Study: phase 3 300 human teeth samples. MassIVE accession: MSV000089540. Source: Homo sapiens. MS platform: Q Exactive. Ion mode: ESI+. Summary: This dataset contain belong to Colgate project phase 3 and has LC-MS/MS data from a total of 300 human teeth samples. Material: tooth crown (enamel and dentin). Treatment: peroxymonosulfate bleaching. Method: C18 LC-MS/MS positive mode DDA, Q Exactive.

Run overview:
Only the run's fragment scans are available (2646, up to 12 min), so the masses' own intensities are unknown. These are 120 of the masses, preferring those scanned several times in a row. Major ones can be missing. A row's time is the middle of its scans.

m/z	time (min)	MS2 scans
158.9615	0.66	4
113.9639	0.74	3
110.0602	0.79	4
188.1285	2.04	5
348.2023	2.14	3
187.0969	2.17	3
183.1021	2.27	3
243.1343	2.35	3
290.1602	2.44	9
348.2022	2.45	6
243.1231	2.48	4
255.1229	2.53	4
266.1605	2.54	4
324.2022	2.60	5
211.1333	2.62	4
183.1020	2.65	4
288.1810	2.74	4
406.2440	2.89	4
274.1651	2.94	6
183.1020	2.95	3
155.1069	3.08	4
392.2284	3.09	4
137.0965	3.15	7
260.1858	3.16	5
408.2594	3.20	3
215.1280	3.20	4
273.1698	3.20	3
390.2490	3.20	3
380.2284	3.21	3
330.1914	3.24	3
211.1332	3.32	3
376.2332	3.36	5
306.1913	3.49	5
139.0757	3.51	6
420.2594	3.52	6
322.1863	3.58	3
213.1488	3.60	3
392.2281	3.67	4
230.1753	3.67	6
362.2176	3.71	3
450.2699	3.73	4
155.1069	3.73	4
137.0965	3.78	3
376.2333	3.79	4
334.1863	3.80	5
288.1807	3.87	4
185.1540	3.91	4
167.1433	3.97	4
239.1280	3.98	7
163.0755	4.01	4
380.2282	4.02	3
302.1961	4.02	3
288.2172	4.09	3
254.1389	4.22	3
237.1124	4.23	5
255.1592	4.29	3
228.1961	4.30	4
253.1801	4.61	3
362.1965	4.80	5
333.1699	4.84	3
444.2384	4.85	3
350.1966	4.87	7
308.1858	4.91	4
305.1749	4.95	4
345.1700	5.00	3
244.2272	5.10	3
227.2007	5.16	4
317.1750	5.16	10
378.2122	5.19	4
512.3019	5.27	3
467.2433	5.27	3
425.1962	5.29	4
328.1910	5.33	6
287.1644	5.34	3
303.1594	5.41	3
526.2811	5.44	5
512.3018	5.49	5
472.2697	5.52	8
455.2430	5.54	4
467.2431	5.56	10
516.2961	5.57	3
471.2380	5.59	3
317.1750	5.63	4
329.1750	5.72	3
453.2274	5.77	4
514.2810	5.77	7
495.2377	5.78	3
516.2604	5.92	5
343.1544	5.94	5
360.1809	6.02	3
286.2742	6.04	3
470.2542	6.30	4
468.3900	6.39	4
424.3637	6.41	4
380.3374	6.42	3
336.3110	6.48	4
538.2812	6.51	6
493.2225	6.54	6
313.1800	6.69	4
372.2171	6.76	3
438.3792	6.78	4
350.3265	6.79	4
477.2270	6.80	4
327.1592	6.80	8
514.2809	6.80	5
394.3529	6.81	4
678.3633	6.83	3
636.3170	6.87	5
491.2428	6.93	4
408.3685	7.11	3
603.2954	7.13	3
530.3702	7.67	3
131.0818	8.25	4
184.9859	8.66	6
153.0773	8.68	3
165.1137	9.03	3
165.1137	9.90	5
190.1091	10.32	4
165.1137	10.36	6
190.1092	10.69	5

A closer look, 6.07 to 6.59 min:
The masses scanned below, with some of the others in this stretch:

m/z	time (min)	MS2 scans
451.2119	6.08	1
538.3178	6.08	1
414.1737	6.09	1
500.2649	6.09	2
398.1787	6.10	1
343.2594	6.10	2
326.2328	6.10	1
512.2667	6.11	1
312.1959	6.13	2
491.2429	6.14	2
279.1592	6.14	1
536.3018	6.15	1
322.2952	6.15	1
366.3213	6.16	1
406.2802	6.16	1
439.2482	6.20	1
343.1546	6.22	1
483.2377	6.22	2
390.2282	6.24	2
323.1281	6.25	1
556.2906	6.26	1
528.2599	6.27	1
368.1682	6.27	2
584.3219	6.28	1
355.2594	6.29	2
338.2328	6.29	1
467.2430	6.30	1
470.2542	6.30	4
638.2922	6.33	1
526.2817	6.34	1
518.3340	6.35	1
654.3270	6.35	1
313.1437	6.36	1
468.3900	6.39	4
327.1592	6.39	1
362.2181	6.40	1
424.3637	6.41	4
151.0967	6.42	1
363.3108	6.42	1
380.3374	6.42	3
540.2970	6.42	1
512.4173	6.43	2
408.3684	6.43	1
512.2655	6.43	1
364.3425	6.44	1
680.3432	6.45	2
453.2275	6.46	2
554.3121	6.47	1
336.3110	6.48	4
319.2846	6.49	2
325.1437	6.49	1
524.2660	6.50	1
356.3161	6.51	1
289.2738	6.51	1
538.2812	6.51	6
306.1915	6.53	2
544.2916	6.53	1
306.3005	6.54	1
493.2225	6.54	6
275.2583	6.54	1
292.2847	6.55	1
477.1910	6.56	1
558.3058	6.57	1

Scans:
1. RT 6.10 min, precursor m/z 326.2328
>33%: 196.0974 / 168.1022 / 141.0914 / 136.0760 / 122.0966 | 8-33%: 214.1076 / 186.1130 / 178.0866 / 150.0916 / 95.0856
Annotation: The ion is C18H32NO4+.

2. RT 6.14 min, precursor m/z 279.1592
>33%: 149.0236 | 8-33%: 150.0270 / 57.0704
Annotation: Tentatively Dibutyl phthalate, CCCCOC(=O)c1ccccc1C(=O)OCCCC or a related isomer (C16H22O4, [M+H]+).

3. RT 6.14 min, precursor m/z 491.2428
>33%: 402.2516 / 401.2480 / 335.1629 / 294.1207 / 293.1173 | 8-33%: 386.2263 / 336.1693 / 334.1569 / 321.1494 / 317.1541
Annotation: Tentative composition C30H35O6+.

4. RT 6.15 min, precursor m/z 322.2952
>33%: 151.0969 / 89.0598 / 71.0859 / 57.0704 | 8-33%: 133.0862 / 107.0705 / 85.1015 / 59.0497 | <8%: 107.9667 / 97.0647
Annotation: Assigned product ions: 151.0969 C6H15O4+, 85.1015 C6H13+, 71.0859 C5H11+, 57.0704 C4H9+. Likely formula C17H36O4 ([M+NH4]+, ion C17H40NO4+). Likely class: Organooxygen compounds.
Structure candidates for C17H36O4 [M+NH4]+, most likely first:
- 2-[2-(2-undecoxyethoxy)ethoxy]ethanol, CCCCCCCCCCCOCCOCCOCCO 0.47
- something else 0.53

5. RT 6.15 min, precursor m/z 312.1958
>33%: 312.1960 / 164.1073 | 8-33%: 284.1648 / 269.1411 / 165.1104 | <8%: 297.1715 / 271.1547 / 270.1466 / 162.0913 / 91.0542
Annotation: Losses from the precursor: C2H4 to 284.1648. Peaks explained: 284.1648 C18H22NO2+, 164.1073 C10H14NO+, 162.0913 C10H12NO+. Tentatively CC1=CC(=O)C(C(C)C)=CC1=Nc1cc(C(C)C)c(O)cc1C or a related isomer (C20H25NO2, [M+H]+).
Structure candidates for C20H25NO2 [M+H]+, most likely first:
- CC1=CC(=O)C(C(C)C)=CC1=Nc1cc(C(C)C)c(O)cc1C 0.42
- CC1=C(C)C(=Nc2c(C)c(C)c(O)c(C)c2C)C(C)=C(C)C1=O 0.05
- something else 0.53

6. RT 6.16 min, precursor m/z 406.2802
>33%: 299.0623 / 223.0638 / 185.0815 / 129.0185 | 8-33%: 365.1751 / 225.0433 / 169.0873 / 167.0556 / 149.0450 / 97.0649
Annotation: Reads as siloxane background ion.

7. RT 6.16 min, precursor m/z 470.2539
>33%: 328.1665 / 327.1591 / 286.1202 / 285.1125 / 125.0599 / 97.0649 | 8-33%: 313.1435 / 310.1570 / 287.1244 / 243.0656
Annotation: Likely formula C27H32O6 ([M+NH4]+, ion C27H36NO6+).

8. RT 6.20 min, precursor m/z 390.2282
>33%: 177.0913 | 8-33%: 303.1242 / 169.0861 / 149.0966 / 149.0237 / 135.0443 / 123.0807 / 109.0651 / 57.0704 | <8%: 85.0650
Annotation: Tentative composition C22H32NO5+.
Structure candidates for C22H28O5 [M+NH4]+, most likely first:
- Pyrethrin II, C=CC=CCC1=C(C)C(OC(=O)C2C(C=C(C)C(=O)OC)C2(C)C)CC1=O 0.14
- something else 0.86

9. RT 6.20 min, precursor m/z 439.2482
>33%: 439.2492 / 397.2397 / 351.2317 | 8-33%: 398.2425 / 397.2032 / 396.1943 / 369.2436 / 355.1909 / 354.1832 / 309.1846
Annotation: Likely formula C27H34O5 ([M+H]+, ion C27H35O5+).

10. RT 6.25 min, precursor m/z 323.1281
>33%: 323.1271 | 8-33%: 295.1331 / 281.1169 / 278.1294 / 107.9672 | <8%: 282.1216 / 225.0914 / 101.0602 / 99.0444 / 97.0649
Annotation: Losses from the precursor: CO to 295.1331, C2H2O to 281.1169. Assigned product ions: 295.1331 C19H19O3+, 97.0649 C6H9O+. The ion is C20H19O4+.

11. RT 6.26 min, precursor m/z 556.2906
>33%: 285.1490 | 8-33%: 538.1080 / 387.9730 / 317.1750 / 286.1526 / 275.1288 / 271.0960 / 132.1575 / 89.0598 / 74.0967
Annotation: Fragments with one fitting formula: 89.0598 C4H9O2+, 74.0967 C4H12N+.

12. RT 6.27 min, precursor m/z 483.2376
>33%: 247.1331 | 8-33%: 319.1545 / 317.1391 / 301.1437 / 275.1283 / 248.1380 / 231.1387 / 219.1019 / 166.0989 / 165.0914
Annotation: Fragments with one fitting formula: 165.0914 C10H13O2+. Ranked ion formulas (unconfirmed): C28H35O7+, score 0.86.

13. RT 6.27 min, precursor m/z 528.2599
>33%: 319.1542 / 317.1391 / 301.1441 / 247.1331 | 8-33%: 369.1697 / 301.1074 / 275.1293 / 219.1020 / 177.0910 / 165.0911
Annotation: Fragments: 319.1542 C18H23O5+, 247.1331 C15H19O3+. Likely formula C29H34O8 ([M+NH4]+, ion C29H38NO8+).

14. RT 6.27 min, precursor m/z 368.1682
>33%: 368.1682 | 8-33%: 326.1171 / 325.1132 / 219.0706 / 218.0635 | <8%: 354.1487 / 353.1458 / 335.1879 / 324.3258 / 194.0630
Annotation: Likely formula C22H25NO2S ([M+H]+, ion C22H26NO2S+). This scan alone may not settle the call.

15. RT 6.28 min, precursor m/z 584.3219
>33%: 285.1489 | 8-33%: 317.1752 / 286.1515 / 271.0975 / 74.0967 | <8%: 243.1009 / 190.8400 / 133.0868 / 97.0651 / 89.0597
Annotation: Tentative composition C33H46NO8+.

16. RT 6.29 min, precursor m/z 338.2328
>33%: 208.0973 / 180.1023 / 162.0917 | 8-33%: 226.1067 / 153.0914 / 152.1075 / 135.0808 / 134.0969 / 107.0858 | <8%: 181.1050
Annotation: The ion is C19H32NO4+.

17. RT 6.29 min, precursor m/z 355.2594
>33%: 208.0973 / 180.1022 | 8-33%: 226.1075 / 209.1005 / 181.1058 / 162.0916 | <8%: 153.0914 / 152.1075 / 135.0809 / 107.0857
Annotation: Likely formula C19H31NO4 ([M+NH4]+, ion C19H35N2O4+). Some main peaks are unassigned, so the spectrum may be mixed.

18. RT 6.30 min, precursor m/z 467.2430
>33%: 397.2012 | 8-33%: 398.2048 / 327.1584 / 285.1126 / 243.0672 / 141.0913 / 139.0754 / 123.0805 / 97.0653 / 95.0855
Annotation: Ranked ion formulas (unconfirmed): C28H35O6+, score 0.63. If C28H35O6+: fragments: 397.2012 C24H29O5+, 139.0754 C8H11O2+, 95.0855 C7H11+.

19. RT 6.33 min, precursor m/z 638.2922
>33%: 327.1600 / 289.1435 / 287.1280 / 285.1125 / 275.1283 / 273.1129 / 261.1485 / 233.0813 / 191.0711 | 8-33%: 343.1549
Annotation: Ranked ion formulas (unconfirmed): C30H44N3O12+, score 0.17.

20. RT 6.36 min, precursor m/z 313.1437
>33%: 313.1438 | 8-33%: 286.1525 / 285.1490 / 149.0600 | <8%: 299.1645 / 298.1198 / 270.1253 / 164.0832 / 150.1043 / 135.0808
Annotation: Assigned product ions: 285.1490 C18H21O3+, 149.0600 C9H9O2+, 135.0808 C9H11O+. The ion is C19H21O4+.
Structure candidates for C19H20O4 [M+H]+, most likely first:
- CC1=C(C)C(=O)C(CC2=C(C)C(=O)C(C)=C(C)C2=O)=C(C)C1=O 0.17
- something else 0.83

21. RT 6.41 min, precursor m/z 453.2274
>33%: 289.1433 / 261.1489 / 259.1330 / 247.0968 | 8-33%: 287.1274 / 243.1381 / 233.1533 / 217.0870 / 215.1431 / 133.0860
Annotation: Tentative composition C27H33O6+.

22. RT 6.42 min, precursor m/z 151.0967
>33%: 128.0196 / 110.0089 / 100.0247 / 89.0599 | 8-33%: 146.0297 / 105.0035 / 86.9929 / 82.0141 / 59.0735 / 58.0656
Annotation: The ion is C6H15O4+. Possibly formed in the source. Some main peaks are unassigned, so the spectrum may be mixed.

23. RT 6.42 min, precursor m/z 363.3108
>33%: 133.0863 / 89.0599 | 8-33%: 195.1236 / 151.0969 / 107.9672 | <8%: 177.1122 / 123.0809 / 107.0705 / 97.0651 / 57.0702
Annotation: Peaks explained: 195.1236 C8H19O5+, 151.0969 C6H15O4+. Tentatively 3,6,9,12-Tetraoxatetracosan-1-ol, CCCCCCCCCCCCOCCOCCOCCOCCO or a related isomer (C20H42O5, [M+H]+). Likely class: Organooxygen compounds.

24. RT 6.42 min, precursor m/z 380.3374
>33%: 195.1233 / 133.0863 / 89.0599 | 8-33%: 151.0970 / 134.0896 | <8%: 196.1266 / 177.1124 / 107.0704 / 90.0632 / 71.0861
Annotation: Elutes with scan 23, and together they fit one molecule, C20H42O5, as [M+H]+ there and [M+NH4]+ here. Tentatively 3,6,9,12-Tetraoxatetracosan-1-ol, CCCCCCCCCCCCOCCOCCOCCOCCO or a related isomer (C20H42O5, [M+NH4]+).

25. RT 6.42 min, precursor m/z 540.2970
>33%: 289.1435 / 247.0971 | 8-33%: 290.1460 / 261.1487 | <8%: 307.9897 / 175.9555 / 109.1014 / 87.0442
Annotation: Fragments with one fitting formula: 109.1014 C8H13+, 87.0442 C4H7O2+.

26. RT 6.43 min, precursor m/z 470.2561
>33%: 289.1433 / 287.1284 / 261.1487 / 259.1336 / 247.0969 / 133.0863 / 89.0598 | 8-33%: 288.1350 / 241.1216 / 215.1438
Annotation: Tentative composition C27H36NO6+. This scan alone may not settle the call.

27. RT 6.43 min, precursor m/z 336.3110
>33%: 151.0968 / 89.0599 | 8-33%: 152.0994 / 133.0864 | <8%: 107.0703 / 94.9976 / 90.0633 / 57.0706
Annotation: [M+NH4]+ of C18H38O4; probably Triethylene Glycol Monododecyl Ether, CCCCCCCCCCCCOCCOCCOCCO or a near isomer.

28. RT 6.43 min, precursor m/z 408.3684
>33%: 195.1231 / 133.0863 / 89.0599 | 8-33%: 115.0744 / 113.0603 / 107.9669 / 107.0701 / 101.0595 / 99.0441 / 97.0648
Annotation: Tentatively 2-[2-[2-(2-tetradecoxyethoxy)ethoxy]ethoxy]ethanol, CCCCCCCCCCCCCCOCCOCCOCCOCCO or a related isomer (C22H46O5, [M+NH4]+). Likely class: Organooxygen compounds.

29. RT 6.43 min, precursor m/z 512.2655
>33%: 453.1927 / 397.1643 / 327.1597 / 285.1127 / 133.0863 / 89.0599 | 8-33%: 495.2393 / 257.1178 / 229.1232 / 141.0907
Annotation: Losses from the precursor: NH3 to 495.2393, C3H9N to 453.1927. Fragments with one fitting formula: 133.0863 C6H13O3+, 89.0599 C4H9O2+. Ranked ion formulas (unconfirmed): C29H38NO7+, score 0.69.

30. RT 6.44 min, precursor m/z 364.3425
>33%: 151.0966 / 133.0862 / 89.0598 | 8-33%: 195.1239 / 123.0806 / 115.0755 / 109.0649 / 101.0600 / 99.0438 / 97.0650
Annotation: Tentatively 2-[2-(2-tetradecoxyethoxy)ethoxy]ethanol, CCCCCCCCCCCCCCOCCOCCOCCO or a related isomer (C20H42O4, [M+NH4]+). Likely class: Organooxygen compounds.
Structure candidates for C20H42O4 [M+NH4]+, most likely first:
- 2-[2-(2-tetradecoxyethoxy)ethoxy]ethanol, CCCCCCCCCCCCCCOCCOCCOCCO 0.34
- something else 0.66

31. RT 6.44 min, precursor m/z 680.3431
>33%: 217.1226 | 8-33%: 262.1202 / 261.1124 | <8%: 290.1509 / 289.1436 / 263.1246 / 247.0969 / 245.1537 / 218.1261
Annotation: Tentative composition C38H50NO10+. This scan alone may not settle the call.

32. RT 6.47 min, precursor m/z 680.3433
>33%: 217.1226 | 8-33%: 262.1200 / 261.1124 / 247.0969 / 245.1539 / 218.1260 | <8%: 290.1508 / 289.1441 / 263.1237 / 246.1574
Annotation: Tentative composition C38H50NO10+. This scan alone may not settle the call.

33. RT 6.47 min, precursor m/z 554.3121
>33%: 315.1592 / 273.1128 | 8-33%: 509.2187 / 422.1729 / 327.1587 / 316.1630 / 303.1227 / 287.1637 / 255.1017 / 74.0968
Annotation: Fragments with one fitting formula: 74.0968 C4H12N+.

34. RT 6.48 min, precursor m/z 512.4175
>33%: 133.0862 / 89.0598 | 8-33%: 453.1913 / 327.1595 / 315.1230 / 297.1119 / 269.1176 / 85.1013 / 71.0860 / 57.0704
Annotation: Likely formula C26H54O8 ([M+NH4]+, ion C26H58NO8+). Likely class: Organooxygen compounds. This scan alone may not settle the call.
Structure candidates for C26H54O8 [M+NH4]+, most likely first:
- Dodecylheptaglycol, CCCCCCCCCCCCOCCOCCOCCOCCOCCOCCOCCO 0.26
- CCCCCCCCCCC(C)OCCOCCOCCOCCOCCOCCOCCO (in silico) 0.03
- something else 0.71

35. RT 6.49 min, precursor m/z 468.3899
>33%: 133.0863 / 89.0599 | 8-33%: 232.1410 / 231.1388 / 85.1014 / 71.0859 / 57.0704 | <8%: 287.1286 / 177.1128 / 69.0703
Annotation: Assigned product ions: 85.1014 C6H13+, 71.0859 C5H11+, 57.0704 C4H9+. Tentatively Hexaethylene glycol monododecyl ether, CCCCCCCCCCCCOCCOCCOCCOCCOCCOCCO or a related isomer (C24H50O7, [M+NH4]+). Likely class: Organooxygen compounds.

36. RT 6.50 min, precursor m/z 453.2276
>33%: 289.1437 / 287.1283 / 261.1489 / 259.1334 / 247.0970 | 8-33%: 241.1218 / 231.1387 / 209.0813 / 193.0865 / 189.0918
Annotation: Tentative composition C27H33O6+.

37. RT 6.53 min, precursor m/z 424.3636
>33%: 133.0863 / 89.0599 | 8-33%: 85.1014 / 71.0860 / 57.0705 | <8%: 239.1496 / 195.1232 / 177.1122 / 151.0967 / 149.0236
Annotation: Tentatively Laureth-5, CCCCCCCCCCCCOCCOCCOCCOCCOCCO or a related isomer (C22H46O6, [M+NH4]+).

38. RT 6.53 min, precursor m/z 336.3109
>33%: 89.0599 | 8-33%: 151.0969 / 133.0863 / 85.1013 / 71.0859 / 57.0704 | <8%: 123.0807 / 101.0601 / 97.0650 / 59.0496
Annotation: Fragments: 151.0969 C6H15O4+, 71.0859 C5H11+, 57.0704 C4H9+. [M+NH4]+ of C18H38O4; probably Triethylene Glycol Monododecyl Ether, CCCCCCCCCCCCOCCOCCOCCO or a near isomer.

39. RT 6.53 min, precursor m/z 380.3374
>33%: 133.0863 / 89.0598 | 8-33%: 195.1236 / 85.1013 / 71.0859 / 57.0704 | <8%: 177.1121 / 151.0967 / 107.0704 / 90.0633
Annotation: Elutes with scan 23, and together they fit one molecule, C20H42O5, as [M+H]+ there and [M+NH4]+ here. Fragment formulas: 71.0859 C5H11+, 57.0704 C4H9+. [M+NH4]+ of C20H42O5; probably 3,6,9,12-Tetraoxatetracosan-1-ol, CCCCCCCCCCCCOCCOCCOCCOCCO or a near isomer.

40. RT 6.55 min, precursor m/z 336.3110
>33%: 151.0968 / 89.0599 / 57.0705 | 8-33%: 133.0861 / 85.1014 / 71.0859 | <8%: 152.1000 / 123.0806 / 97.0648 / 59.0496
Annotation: Peaks explained: 151.0968 C6H15O4+, 85.1014 C6H13+, 71.0859 C5H11+, 57.0705 C4H9+. [M+NH4]+ of C18H38O4; probably Triethylene Glycol Monododecyl Ether, CCCCCCCCCCCCOCCOCCOCCO or a near isomer. Likely class: Organooxygen compounds.

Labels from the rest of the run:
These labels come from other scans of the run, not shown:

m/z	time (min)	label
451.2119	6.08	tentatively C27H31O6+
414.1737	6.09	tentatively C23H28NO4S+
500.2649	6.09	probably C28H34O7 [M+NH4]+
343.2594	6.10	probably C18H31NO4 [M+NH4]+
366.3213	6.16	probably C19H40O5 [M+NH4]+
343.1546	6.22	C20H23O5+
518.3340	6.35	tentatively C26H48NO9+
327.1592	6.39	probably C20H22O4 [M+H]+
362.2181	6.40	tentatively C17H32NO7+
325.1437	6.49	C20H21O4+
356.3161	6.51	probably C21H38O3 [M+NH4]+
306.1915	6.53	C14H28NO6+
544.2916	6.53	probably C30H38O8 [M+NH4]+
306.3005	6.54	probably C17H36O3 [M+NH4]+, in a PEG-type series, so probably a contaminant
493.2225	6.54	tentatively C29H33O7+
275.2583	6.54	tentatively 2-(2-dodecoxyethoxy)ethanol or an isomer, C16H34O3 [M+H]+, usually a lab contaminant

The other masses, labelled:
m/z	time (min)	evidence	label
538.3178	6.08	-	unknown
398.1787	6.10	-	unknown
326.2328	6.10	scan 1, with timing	probably [M+H]+ of the molecule that gives 343.2594 (C18H31NO4)
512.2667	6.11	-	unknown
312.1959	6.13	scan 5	tentatively CC1=CC(=O)C(C(C)C)=CC1=Nc1cc(C(C)C)c(O)cc1C or an isomer, C20H25NO2 [M+H]+
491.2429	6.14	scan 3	tentatively C30H35O6+
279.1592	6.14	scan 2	tentatively Dibutyl phthalate or an isomer, C16H22O4 [M+H]+, usually a lab contaminant
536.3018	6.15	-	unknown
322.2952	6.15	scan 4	probably C17H36O4 [M+NH4]+
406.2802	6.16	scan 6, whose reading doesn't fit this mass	unknown
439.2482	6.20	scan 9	probably C27H34O5 [M+H]+
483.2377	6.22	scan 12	unknown
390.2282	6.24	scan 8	tentatively C22H32NO5+
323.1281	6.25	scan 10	probably C20H19O4+
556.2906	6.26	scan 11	unknown
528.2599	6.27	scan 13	probably C29H34O8 [M+NH4]+
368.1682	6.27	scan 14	probably C22H25NO2S [M+H]+
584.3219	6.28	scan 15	tentatively C33H46NO8+
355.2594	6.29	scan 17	probably C19H31NO4 [M+NH4]+ (the spectrum may be mixed)
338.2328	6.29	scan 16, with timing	probably [M+H]+ of the molecule that gives 355.2594 (C19H31NO4)
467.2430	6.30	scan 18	unknown
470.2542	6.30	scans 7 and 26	probably C27H32O6 [M+NH4]+
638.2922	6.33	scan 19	unknown
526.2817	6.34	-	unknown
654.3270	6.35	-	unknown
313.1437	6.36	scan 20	C19H21O4+
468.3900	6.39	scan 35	tentatively Hexaethylene glycol monododecyl ether or an isomer, C24H50O7 [M+NH4]+, usually a lab contaminant
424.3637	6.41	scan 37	tentatively Laureth-5 or an isomer, C22H46O6 [M+NH4]+, usually a lab contaminant
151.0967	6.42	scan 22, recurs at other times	probably C6H15O4+ (the spectrum may be mixed) (perhaps background, or a peak's tail)
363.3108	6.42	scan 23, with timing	probably [M+H]+ of the molecule that gives 380.3374 (likely 3,6,9,12-Tetraoxatetracosan-1-ol or an isomer), usually a lab contaminant
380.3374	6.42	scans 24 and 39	likely 3,6,9,12-Tetraoxatetracosan-1-ol or an isomer, C20H42O5 [M+NH4]+, usually a lab contaminant
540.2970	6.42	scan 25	unknown
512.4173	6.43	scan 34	probably C26H54O8 [M+NH4]+, in a PEG-type series, so probably a contaminant
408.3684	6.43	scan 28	tentatively 2-[2-[2-(2-tetradecoxyethoxy)ethoxy]ethoxy]ethanol or an isomer, C22H46O5 [M+NH4]+, usually a lab contaminant
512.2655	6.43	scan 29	unknown
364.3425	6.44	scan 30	tentatively 2-[2-(2-tetradecoxyethoxy)ethoxy]ethanol or an isomer, C20H42O4 [M+NH4]+, usually a lab contaminant
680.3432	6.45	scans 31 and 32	tentatively C38H50NO10+
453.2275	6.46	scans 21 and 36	tentatively C27H33O6+
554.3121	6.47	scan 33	unknown
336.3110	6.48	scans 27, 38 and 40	likely Triethylene Glycol Monododecyl Ether or an isomer, C18H38O4 [M+NH4]+, usually a lab contaminant
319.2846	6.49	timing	probably [M+H]+ of the molecule that gives 336.3110 (likely Triethylene Glycol Monododecyl Ether or an isomer), usually a lab contaminant
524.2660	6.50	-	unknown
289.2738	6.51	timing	probably [M+H]+ of the molecule that gives 306.3005 (C17H36O3), in a PEG-type series, so probably a contaminant
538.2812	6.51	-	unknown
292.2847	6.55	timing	probably [M+NH4]+ of the molecule that gives 275.2583 (tentatively 2-(2-dodecoxyethoxy)ethanol or an isomer), usually a lab contaminant
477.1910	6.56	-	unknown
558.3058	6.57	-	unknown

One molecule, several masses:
- At 6.10 min, 2 masses probably come from one molecule, C18H31NO4: 343.2594 [M+NH4]+ and 326.2328 [M+H]+.
- At 6.29 min, 2 masses probably come from one molecule, C19H31NO4: 355.2594 [M+NH4]+ and 338.2328 [M+H]+.
- At 6.42 min, 2 masses probably come from one molecule, likely 3,6,9,12-Tetraoxatetracosan-1-ol or an isomer (C20H42O5), usually a lab contaminant: 380.3374 [M+NH4]+ and 363.3108 [M+H]+.
- At 6.48 min, 2 masses probably come from one molecule, likely Triethylene Glycol Monododecyl Ether or an isomer (C18H38O4), usually a lab contaminant: 336.3110 [M+NH4]+ and 319.2846 [M+H]+.
- At 6.54 min, 2 masses probably come from one molecule, C17H36O3, in a PEG-type series, so probably a contaminant: 306.3005 [M+NH4]+ and 289.2738 [M+H]+.
- At 6.54 min, 2 masses probably come from one molecule, tentatively 2-(2-dodecoxyethoxy)ethanol or an isomer (C16H34O3), usually a lab contaminant: 275.2583 [M+H]+ and 292.2847 [M+NH4]+.